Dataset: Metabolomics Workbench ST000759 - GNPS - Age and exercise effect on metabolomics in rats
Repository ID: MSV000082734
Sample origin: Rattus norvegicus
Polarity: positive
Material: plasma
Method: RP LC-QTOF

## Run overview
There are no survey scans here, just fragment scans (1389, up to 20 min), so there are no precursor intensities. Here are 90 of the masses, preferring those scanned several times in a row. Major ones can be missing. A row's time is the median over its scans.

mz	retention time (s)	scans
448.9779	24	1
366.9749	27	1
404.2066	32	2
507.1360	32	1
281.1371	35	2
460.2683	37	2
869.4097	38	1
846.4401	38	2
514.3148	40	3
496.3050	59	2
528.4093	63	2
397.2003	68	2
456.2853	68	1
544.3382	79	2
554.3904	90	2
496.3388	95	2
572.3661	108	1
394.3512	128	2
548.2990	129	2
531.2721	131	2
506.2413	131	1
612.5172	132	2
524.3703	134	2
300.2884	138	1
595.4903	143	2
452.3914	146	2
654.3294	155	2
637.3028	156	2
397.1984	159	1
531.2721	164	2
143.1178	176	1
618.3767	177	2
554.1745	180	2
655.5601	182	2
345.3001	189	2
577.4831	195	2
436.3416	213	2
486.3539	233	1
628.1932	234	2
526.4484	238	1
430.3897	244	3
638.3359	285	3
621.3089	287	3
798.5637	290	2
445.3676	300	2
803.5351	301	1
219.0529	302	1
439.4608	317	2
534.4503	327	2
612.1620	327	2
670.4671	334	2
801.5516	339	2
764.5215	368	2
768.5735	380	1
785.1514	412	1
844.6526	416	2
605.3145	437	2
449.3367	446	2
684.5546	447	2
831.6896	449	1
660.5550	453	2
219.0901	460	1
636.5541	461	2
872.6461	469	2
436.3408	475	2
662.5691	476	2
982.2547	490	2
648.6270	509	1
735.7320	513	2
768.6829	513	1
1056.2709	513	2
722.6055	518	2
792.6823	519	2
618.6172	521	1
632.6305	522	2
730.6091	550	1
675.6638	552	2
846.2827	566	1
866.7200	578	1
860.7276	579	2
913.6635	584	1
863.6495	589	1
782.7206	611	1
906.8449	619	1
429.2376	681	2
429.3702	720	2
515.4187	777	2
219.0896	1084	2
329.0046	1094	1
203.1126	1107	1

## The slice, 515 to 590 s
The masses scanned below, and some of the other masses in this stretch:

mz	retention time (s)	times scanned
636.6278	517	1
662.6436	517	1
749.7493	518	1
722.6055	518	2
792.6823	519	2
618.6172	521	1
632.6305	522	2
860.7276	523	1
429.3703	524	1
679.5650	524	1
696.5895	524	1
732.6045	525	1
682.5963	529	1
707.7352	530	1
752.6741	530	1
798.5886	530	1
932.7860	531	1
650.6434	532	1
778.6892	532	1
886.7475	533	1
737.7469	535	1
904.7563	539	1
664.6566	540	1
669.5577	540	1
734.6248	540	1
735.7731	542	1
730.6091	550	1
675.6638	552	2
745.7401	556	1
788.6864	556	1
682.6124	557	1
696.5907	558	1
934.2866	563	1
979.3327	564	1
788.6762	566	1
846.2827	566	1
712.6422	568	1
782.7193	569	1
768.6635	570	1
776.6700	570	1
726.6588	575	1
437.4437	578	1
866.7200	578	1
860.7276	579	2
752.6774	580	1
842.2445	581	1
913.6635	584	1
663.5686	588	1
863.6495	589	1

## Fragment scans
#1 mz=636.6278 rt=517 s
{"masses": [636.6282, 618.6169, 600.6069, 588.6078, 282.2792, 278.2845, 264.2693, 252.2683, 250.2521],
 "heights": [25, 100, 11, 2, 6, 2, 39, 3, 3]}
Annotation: Level 3: Cer 18:1;O2/23:0 | C41H81NO3 | [M+H]+.
Fragment ions: m/z 636.6282 C41H82NO3+ precursor; m/z 618.6169 C41H80NO2+ loss of H2O; m/z 600.6069 C41H78NO+ loss of 2 H2O; m/z 282.2792 C18H36NO+; m/z 264.2693 C18H34N+

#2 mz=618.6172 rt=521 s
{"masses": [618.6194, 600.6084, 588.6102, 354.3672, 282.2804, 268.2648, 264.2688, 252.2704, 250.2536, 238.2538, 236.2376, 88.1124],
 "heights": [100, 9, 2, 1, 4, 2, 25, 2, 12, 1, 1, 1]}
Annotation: Elutes with scan 1, and together they fit one molecule, C41H81NO3, as [M+H]+ there and [M+H-H2O]+ here. So this ion is probably C41H80NO2+.
Fragment ions: m/z 618.6194 C41H80NO2+ precursor; m/z 600.6084 C41H78NO+ loss of H2O; m/z 588.6102 C40H78NO+ loss of CH2O; m/z 282.2804 C18H36NO+; m/z 268.2648 C17H34NO+; m/z 264.2688 C18H34N+; m/z 252.2704 C17H34N+; m/z 250.2536 C17H32N+

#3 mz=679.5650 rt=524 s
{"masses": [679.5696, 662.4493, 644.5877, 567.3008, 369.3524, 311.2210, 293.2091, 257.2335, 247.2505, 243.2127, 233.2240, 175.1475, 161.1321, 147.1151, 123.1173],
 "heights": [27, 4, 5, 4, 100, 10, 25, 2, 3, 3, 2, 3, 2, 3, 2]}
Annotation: Ion formula C45H75O4+; adduct and structure open. This ion alone may not settle the call. (p = 0.96).
Fragment ions: m/z 679.5696 C45H75O4+ precursor; m/z 369.3524 C27H45+; m/z 311.2210 C18H31O4+

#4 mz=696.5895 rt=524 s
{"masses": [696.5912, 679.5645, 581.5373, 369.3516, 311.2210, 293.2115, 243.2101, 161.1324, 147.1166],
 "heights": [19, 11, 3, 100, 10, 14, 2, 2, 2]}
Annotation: Likely formula C45H74O4 ([M+NH4]+, ion C45H78NO4+). (p = 0.99).
Fragment ions: m/z 696.5912 C45H78NO4+ precursor; m/z 679.5645 C45H75O4+ loss of NH3; m/z 369.3516 C27H45+; m/z 311.2210 C18H31O4+; m/z 293.2115 C18H29O3+

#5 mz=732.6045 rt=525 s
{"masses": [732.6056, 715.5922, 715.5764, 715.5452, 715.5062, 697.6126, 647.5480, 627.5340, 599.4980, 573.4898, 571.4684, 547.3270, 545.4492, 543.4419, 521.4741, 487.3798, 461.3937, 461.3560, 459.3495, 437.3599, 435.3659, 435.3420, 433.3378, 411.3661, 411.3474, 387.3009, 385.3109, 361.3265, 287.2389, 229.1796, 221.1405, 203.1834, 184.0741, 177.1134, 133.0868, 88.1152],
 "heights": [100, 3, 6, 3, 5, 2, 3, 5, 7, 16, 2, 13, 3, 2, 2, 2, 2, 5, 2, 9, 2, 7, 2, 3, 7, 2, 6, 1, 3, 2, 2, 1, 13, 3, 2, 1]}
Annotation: Small ions: 133.0868 C6H13O3+. Formula: undetermined. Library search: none.

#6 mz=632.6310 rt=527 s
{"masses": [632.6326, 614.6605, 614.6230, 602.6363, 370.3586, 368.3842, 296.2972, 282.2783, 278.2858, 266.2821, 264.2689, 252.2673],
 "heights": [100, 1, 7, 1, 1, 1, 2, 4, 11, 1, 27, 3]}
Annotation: Lipid: Cer 42:1;O2 (C42H83NO3, [M+H-H2O]+).
Fragment ions: m/z 632.6326 C42H82NO2+ precursor; m/z 614.6230 C42H80NO+ loss of H2O; m/z 296.2972 C19H38NO+; m/z 278.2858 C19H36N+; m/z 264.2689 C18H34N+

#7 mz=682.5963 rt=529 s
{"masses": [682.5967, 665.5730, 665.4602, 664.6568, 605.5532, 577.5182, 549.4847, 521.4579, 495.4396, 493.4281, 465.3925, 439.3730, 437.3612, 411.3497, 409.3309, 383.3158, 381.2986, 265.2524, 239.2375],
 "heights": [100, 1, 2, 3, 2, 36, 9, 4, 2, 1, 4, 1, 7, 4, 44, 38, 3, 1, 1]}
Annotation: Lipid: TG 38:1 (C41H76O6, [M+NH4]+).
Fragment ions: m/z 682.5967 C41H80NO6+ precursor; m/z 605.5532 C39H73O4+ loss of C2H7NO2; m/z 577.5182 C37H69O4+; m/z 521.4579 C33H61O4+; m/z 495.4396 C31H59O4+; m/z 411.3497 C25H47O4+; m/z 409.3309 C25H45O4+; m/z 383.3158 C23H43O4+

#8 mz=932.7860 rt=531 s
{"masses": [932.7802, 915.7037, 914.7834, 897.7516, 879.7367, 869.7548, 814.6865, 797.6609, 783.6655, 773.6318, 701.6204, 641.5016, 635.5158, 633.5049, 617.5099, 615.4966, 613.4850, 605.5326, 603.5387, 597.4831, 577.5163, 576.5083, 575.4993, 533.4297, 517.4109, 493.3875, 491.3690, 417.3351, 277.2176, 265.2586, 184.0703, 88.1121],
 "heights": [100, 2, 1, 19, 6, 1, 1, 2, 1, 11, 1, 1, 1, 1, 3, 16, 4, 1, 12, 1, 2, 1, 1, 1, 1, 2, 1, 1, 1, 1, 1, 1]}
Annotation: Mass differences fit H2O + NH3 to 897.7516. Formula: undetermined. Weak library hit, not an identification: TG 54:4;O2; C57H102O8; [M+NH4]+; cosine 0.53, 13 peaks.

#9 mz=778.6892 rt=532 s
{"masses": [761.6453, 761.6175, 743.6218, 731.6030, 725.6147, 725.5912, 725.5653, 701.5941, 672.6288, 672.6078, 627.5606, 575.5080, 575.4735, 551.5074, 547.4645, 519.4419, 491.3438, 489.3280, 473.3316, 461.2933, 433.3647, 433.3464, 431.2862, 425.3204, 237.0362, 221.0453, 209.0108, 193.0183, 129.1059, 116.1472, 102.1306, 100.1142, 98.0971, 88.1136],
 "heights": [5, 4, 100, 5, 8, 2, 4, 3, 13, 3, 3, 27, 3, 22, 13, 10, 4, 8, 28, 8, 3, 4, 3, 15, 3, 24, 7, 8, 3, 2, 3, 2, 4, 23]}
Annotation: Best ion formula, uncertain: C48H92NO6+.

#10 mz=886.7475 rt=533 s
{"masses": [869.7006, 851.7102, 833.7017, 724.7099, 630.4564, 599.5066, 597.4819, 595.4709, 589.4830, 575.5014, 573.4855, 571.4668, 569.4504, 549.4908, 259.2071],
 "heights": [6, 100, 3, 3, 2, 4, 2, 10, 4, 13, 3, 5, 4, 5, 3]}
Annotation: Best ion formula, uncertain: C55H100NO7+.
Fragment ions: m/z 851.7102 C55H95O6+ loss of H2O + NH3; m/z 549.4908 C35H65O4+

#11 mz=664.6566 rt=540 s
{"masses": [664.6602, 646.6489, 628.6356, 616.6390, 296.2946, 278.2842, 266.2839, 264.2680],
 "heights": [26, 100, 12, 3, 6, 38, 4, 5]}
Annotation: Likely formula C43H85NO3 ([M+H]+, ion C43H86NO3+). (p = 0.99). Likely class: Sphingolipids.
Fragment ions: m/z 664.6602 C43H86NO3+ precursor; m/z 646.6489 C43H84NO2+ loss of H2O; m/z 296.2946 C19H38NO+; m/z 278.2842 C19H36N+; m/z 264.2680 C18H34N+

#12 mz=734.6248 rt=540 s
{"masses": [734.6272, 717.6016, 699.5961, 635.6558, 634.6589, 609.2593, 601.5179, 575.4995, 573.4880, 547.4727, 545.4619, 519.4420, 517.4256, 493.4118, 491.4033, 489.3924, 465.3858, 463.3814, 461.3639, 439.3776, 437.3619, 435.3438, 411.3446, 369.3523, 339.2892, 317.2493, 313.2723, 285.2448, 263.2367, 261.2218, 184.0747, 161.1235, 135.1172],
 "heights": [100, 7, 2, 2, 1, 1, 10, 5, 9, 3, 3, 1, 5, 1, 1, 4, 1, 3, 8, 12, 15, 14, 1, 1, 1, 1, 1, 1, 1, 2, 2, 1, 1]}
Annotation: Lipid: TG 42:3 (C45H80O6, [M+NH4]+). Sum composition; the individual chains are not resolved.
Fragment ions: m/z 734.6272 C45H84NO6+ precursor; m/z 717.6016 C45H81O6+ loss of NH3; m/z 699.5961 C45H79O5+ loss of H2O + NH3; m/z 601.5179 C39H69O4+; m/z 573.4880 C37H65O4+; m/z 547.4727 C35H63O4+; m/z 519.4420 C33H59O4+; m/z 517.4256 C33H57O4+; m/z 463.3814 C29H51O4+; m/z 461.3639 C29H49O4+; m/z 439.3776 C27H51O4+; m/z 437.3619 C27H49O4+; m/z 369.3523 C27H45+; m/z 317.2493 C21H33O2+; m/z 261.2218 C18H29O+

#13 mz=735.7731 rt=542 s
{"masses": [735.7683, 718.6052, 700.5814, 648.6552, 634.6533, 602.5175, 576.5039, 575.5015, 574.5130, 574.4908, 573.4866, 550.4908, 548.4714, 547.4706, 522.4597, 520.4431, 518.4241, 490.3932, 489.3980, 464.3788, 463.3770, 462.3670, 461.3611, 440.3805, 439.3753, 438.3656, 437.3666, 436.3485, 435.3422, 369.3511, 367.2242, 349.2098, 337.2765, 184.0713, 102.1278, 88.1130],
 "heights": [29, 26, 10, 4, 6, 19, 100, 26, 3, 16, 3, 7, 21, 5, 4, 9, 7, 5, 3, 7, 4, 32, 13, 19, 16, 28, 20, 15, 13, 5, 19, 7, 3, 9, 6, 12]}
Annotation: Small ions: 102.1278 C6H16N+, 88.1130 C5H14N+. Formula: undetermined. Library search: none.

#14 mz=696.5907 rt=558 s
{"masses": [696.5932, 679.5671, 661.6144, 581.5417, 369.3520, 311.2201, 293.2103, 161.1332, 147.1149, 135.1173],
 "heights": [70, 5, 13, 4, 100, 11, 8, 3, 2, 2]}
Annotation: Likely formula C45H74O4 ([M+NH4]+, ion C45H78NO4+). (p = 0.98). Likely class: Steroids and steroid derivatives.
Fragment ions: m/z 696.5932 C45H78NO4+ precursor; m/z 679.5671 C45H75O4+ loss of NH3; m/z 369.3520 C27H45+

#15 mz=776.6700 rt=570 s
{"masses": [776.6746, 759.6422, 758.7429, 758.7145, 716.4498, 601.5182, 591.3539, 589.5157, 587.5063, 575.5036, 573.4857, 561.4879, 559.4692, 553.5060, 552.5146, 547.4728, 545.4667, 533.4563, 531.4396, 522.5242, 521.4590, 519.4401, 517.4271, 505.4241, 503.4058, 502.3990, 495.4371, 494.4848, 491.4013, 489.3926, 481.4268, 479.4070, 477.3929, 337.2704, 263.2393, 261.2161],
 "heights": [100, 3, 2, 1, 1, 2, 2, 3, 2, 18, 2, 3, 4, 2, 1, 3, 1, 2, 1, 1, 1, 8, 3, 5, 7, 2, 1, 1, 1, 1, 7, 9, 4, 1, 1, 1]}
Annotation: triacylglycerol; TG 45:3; C48H86O6; [M+NH4]+. Sum composition; the individual chains are not resolved.
Fragment ions: m/z 776.6746 C48H90NO6+ precursor; m/z 601.5182 C39H69O4+; m/z 587.5063 C38H67O4+; m/z 575.5036 C37H67O4+; m/z 561.4879 C36H65O4+; m/z 547.4728 C35H63O4+; m/z 533.4563 C34H61O4+; m/z 531.4396 C34H59O4+; m/z 522.5242 C34H68NO2+; m/z 521.4590 C33H61O4+; m/z 519.4401 C33H59O4+; m/z 517.4271 C33H57O4+; m/z 505.4241 C32H57O4+; m/z 489.3926 C31H53O4+; m/z 481.4268 C30H57O4+; m/z 477.3929 C30H53O4+

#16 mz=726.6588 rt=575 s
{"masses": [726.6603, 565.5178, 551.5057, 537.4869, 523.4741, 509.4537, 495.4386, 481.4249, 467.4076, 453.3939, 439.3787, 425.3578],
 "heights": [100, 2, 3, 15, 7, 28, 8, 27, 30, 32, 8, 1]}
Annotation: Lipid: TG 41:0 (C44H84O6, [M+NH4]+). Only the total of carbons and double bonds is known.
Fragment ions: m/z 726.6603 C44H88NO6+ precursor; m/z 565.5178 C36H69O4+; m/z 551.5057 C35H67O4+; m/z 537.4869 C34H65O4+; m/z 523.4741 C33H63O4+; m/z 481.4249 C30H57O4+; m/z 453.3939 C28H53O4+; m/z 439.3787 C27H51O4+

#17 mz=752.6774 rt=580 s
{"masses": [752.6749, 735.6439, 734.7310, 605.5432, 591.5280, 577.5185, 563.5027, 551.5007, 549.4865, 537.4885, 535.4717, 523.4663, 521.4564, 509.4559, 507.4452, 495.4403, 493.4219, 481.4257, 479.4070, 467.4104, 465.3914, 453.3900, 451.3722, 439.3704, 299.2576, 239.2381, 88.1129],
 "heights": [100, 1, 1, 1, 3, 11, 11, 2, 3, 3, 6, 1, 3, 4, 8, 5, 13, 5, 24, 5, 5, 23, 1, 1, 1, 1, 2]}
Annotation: [M+NH4]+ of TG 43:1, C46H86O6 (rule-based lipid annotation).
Fragment ions: m/z 752.6749 C46H90NO6+ precursor; m/z 577.5185 C37H69O4+; m/z 563.5027 C36H67O4+; m/z 549.4865 C35H65O4+; m/z 537.4885 C34H65O4+; m/z 535.4717 C34H63O4+; m/z 521.4564 C33H61O4+; m/z 509.4559 C32H61O4+; m/z 495.4403 C31H59O4+; m/z 481.4257 C30H57O4+; m/z 467.4104 C29H55O4+; m/z 88.1129 C5H14N+

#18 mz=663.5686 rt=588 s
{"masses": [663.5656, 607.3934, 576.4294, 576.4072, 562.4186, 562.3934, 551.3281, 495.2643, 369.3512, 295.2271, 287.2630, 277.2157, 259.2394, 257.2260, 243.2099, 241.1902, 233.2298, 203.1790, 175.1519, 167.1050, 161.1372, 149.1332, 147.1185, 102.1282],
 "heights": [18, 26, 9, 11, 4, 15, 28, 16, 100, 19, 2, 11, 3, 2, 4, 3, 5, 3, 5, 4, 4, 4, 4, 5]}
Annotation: Likely formula C45H74O3 ([M+H]+, ion C45H75O3+). (p = 0.93).
Fragment ions: m/z 663.5656 C45H75O3+ precursor; m/z 369.3512 C27H45+; m/z 295.2271 C18H31O3+; m/z 277.2157 C18H29O2+; m/z 149.1332 C11H17+

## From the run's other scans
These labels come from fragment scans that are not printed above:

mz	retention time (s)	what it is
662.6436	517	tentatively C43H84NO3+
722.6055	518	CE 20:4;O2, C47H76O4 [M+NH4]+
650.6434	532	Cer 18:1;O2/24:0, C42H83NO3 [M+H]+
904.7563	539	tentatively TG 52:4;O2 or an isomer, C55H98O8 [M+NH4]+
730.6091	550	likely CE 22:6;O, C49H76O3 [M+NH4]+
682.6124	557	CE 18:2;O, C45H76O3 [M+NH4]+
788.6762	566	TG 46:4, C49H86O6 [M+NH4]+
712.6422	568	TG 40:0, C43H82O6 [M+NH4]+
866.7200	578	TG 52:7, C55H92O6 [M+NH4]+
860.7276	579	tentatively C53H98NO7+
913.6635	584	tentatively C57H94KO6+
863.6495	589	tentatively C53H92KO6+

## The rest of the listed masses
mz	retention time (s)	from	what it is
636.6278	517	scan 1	Cer 18:1;O2/23:0, C41H81NO3 [M+H]+
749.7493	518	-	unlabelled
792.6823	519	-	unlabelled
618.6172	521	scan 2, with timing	probably [M+H-H2O]+ of the molecule that gives 636.6278 (Cer 18:1;O2/23:0)
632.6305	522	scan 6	Cer 42:1;O2, C42H83NO3 [M+H-H2O]+
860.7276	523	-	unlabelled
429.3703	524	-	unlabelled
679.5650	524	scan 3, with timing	probably [M+H]+ of the molecule that gives 696.5895 (C45H74O4)
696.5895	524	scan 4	probably C45H74O4 [M+NH4]+
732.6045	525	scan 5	unlabelled
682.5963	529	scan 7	TG 38:1, C41H76O6 [M+NH4]+
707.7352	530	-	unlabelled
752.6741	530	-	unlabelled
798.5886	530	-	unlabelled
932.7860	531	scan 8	unlabelled
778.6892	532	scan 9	tentatively C48H92NO6+
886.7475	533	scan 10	tentatively C55H100NO7+
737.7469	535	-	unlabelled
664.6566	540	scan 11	probably C43H85NO3 [M+H]+
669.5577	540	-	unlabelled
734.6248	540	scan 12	TG 42:3, C45H80O6 [M+NH4]+
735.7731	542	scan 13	unlabelled
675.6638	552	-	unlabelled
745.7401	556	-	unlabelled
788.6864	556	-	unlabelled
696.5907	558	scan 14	probably C45H74O4 [M+NH4]+
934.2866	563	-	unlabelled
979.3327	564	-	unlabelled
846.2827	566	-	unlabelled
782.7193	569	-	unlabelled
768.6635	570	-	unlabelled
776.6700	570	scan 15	TG 45:3, C48H86O6 [M+NH4]+
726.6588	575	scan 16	TG 41:0, C44H84O6 [M+NH4]+
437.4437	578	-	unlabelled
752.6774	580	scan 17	TG 43:1, C46H86O6 [M+NH4]+
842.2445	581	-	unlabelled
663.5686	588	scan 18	probably C45H74O3 [M+H]+

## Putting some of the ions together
- At 517 s, 2 masses probably come from one molecule, Cer 18:1;O2/23:0 (C41H81NO3): 636.6278 [M+H]+ and 618.6172 [M+H-H2O]+.
- At 524 s, 2 masses probably come from one molecule, C45H74O4: 696.5895 [M+NH4]+ and 679.5650 [M+H]+.